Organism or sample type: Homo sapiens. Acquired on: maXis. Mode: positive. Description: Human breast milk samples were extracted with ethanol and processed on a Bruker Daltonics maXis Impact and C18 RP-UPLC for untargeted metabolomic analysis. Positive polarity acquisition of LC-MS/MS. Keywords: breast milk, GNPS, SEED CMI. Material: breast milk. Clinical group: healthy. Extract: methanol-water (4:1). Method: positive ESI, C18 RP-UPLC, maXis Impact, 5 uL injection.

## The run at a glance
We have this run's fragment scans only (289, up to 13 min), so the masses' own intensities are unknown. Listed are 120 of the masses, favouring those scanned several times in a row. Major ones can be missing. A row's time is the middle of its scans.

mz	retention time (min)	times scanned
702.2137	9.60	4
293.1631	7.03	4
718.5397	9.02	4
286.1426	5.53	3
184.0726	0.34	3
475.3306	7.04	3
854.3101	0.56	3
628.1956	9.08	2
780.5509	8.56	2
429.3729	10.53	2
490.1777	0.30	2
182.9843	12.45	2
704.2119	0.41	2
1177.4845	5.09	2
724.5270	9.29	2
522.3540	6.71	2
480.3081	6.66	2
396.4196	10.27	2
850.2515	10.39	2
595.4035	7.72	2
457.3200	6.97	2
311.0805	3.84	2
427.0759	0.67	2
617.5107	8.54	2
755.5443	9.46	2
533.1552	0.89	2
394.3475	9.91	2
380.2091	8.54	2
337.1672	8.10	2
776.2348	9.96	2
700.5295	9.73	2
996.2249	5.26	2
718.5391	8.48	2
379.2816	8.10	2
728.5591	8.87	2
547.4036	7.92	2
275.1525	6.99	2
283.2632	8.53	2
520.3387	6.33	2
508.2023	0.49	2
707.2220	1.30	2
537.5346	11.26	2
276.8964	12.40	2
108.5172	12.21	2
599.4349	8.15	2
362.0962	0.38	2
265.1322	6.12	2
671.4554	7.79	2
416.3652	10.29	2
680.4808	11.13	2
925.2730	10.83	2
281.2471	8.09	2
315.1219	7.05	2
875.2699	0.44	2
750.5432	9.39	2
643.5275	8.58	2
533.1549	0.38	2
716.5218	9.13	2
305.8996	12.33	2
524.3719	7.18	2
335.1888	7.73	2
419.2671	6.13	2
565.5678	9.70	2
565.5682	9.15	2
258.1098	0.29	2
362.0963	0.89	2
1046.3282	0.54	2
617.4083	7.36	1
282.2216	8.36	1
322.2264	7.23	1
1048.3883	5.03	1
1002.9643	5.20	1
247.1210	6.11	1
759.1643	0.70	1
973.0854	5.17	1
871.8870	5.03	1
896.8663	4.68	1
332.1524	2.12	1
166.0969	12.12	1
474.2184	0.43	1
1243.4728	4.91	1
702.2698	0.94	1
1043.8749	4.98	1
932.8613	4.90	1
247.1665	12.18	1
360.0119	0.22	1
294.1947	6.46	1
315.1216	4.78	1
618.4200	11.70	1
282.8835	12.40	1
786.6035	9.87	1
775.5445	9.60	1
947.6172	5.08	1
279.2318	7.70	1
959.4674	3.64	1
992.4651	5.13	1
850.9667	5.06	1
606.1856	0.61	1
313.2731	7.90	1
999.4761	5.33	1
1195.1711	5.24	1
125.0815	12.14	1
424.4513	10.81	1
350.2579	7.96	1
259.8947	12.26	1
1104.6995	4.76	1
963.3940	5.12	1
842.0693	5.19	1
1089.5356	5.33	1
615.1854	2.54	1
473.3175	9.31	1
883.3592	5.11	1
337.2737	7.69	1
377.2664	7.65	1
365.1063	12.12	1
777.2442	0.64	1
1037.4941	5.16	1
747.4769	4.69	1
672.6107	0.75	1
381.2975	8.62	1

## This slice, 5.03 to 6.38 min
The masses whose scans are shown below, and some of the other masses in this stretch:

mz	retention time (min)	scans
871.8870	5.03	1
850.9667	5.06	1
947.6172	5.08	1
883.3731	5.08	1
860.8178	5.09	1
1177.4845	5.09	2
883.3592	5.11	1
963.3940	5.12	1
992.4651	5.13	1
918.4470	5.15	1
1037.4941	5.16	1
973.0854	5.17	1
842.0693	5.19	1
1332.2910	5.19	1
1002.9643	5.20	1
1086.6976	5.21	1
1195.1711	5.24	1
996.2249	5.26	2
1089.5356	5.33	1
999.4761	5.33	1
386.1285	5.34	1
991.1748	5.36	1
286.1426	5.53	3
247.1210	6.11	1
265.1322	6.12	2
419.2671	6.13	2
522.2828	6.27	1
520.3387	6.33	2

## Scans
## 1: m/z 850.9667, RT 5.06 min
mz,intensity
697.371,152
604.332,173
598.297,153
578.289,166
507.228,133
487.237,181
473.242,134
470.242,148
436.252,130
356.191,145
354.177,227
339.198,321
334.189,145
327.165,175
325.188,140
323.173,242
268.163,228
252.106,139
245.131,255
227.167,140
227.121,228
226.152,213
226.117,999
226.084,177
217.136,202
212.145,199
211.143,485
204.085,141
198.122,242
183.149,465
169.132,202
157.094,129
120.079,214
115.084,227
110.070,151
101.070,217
Low-mass fragments fit 110.070 C5H8N3+, 101.070 C4H9N2O+.

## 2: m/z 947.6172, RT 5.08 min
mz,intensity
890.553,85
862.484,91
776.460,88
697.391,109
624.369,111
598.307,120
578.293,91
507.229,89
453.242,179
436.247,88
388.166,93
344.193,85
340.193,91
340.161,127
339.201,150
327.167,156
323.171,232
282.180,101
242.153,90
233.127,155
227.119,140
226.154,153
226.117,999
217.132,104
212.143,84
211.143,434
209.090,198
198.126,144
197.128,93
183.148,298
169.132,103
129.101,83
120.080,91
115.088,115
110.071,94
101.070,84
Low-mass fragments fit 120.080 C8H10N+, 110.071 C5H8N3+, 101.070 C4H9N2O+.

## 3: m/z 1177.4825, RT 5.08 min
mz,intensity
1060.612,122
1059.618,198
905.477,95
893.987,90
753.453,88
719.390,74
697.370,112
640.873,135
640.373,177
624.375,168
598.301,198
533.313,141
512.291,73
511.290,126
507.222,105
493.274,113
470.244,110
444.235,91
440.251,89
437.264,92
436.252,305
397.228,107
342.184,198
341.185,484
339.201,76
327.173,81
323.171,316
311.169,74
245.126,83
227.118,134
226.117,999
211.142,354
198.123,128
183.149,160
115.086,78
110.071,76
Low-mass fragments fit 115.086 C5H11N2O+, 110.071 C5H8N3+.

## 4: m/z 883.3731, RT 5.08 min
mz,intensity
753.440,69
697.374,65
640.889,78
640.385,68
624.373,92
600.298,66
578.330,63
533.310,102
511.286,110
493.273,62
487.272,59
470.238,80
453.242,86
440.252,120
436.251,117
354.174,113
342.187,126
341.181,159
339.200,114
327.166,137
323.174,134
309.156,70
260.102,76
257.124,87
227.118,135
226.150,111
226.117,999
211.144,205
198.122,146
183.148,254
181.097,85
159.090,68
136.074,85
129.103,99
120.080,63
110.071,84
Low-mass fragments fit 129.103 C6H13N2O+, 120.080 C8H10N+, 110.071 C5H8N3+.

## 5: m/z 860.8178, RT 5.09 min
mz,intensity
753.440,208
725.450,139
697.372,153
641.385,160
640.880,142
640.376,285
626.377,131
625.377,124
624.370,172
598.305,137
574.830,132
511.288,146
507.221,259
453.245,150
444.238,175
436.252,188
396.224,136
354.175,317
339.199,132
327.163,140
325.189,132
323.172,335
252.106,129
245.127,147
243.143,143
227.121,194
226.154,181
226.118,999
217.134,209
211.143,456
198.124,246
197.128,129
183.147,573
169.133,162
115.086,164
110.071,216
Low-mass fragments fit 115.086 C5H11N2O+, 110.071 C5H8N3+.

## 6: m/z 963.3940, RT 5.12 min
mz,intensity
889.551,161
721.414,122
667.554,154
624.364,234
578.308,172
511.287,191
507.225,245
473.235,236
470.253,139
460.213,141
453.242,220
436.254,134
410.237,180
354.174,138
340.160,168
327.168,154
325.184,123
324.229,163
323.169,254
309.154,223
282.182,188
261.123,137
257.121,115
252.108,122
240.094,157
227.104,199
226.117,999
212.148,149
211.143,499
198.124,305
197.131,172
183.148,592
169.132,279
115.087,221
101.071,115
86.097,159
Low-mass fragments fit 115.087 C5H11N2O+, 101.071 C4H9N2O+.

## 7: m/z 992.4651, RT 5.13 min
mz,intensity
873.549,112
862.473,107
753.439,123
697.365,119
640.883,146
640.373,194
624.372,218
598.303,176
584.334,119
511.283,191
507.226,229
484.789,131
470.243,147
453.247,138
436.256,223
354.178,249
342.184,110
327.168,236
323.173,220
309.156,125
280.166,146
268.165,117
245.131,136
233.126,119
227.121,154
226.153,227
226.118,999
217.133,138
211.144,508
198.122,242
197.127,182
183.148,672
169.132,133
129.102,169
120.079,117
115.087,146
Low-mass fragments fit 129.102 C6H13N2O+, 115.087 C5H11N2O+.

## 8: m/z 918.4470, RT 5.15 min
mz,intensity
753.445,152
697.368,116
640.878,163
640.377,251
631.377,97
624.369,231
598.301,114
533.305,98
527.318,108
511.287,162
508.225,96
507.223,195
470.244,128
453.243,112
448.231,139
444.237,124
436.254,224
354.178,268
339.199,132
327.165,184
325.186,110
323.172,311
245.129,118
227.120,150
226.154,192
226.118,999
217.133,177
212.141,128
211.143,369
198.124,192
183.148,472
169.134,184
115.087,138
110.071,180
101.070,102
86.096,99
Low-mass fragments fit 169.134 C9H17N2O+, 115.087 C5H11N2O+, 110.071 C5H8N3+, 101.070 C4H9N2O+, 86.096 C5H12N+.

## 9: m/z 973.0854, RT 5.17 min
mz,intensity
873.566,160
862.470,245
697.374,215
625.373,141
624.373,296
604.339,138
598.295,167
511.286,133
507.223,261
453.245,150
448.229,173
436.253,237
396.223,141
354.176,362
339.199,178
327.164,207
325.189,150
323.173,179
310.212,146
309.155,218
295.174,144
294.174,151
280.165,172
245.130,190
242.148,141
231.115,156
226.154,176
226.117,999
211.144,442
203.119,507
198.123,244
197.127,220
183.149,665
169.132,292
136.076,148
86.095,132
Low-mass fragments fit 136.076 C8H10NO+.

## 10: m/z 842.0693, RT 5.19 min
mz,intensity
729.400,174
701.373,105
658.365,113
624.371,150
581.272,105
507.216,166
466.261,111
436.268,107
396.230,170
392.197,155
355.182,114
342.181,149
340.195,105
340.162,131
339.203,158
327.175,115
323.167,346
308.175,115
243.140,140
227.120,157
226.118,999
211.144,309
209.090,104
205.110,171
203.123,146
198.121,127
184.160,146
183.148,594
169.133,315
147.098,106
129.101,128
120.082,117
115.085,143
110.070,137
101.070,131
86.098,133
Low-mass fragments fit 110.070 C5H8N3+, 101.070 C4H9N2O+.

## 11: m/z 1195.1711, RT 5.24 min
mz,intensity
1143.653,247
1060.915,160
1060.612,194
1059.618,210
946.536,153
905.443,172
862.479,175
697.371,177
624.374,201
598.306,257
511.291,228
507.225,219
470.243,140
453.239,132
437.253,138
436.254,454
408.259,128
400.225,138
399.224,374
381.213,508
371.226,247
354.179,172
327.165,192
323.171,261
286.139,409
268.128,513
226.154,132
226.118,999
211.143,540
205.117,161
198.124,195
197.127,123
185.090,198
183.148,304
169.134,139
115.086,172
Low-mass fragments fit 169.134 C9H17N2O+, 115.086 C5H11N2O+.

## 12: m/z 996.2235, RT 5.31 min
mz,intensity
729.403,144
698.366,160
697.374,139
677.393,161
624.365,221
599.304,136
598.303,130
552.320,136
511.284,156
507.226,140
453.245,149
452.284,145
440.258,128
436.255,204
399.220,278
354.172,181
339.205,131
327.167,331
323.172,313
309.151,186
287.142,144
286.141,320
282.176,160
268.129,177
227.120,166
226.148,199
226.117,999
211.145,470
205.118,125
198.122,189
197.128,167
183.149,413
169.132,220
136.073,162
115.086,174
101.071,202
Low-mass fragments fit 115.086 C5H11N2O+, 101.071 C4H9N2O+.

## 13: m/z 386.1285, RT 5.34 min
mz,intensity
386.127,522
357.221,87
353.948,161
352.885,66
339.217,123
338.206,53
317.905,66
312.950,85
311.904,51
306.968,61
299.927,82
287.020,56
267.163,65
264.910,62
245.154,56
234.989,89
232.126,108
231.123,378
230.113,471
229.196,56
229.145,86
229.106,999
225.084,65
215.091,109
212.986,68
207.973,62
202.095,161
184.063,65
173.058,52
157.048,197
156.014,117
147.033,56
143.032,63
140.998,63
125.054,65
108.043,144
Ion C18H20N5O3S+, likely [M+H]+ of C18H19N5O3S; structure open.

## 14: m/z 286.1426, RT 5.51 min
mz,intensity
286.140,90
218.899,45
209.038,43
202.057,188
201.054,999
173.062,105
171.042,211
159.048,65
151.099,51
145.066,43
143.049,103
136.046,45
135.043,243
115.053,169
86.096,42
Composition C17H20NO3+; not identified further. Estimated probability 0.97. Class: Benzodioxoles. A better scan would help confirm this.
Peaks: m/z 286.140 C17H20NO3+ (precursor); m/z 201.054 C12H9O3+ (C5H11N lost); m/z 143.049 C10H7O+; m/z 86.096 C5H12N+

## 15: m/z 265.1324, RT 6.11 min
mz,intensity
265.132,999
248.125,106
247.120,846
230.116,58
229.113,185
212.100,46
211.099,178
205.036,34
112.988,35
Best ion formula, uncertain: C17H17N2O+. A better scan would help confirm this.

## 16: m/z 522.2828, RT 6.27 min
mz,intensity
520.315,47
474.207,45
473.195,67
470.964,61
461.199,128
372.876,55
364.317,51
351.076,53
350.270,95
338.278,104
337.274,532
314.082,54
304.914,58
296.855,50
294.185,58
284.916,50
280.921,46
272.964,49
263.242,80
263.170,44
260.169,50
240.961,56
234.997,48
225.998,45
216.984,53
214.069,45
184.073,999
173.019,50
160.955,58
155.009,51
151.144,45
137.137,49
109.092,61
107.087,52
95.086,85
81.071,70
Ion C24H45NO9P+, likely [M+H]+ of C24H44NO9P; structure open. Estimated probability 0.76. Class: Glycerophospholipids.
Peaks: m/z 337.274 C21H37O3+; m/z 214.069 C9H12NO5+; m/z 184.073 C5H15NO4P+; m/z 155.009 C3H8O5P+; m/z 95.086 C7H11+; m/z 81.071 C6H9+

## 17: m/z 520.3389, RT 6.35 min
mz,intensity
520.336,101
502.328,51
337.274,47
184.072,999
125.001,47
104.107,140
lysophosphatidylcholine; LPC 18:2; C26H50NO7P; [M+H]+.
Peaks: m/z 520.336 C26H51NO7P+ (precursor); m/z 502.328 C26H49NO6P+ (H2O lost); m/z 337.274 C21H37O3+; m/z 184.072 C5H15NO4P+; m/z 104.107 C5H14NO+

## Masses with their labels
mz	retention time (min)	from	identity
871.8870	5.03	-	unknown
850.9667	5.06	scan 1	unknown
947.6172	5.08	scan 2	unknown
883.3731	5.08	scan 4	unknown
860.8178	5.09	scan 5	unknown
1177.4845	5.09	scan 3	unknown
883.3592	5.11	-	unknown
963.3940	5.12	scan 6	unknown
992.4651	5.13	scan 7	unknown
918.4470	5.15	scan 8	unknown
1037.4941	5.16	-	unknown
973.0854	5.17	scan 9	unknown
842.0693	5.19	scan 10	unknown
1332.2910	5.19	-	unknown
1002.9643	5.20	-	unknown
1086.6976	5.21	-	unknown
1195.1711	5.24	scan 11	unknown
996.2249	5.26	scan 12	unknown
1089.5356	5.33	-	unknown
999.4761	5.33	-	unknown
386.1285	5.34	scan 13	probably C18H19N5O3S [M+H]+
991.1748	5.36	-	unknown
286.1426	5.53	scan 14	probably C17H20NO3+
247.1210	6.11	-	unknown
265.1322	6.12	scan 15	tentatively C17H17N2O+
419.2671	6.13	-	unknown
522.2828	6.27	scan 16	probably C24H44NO9P [M+H]+
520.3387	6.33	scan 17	LPC 18:2, C26H50NO7P [M+H]+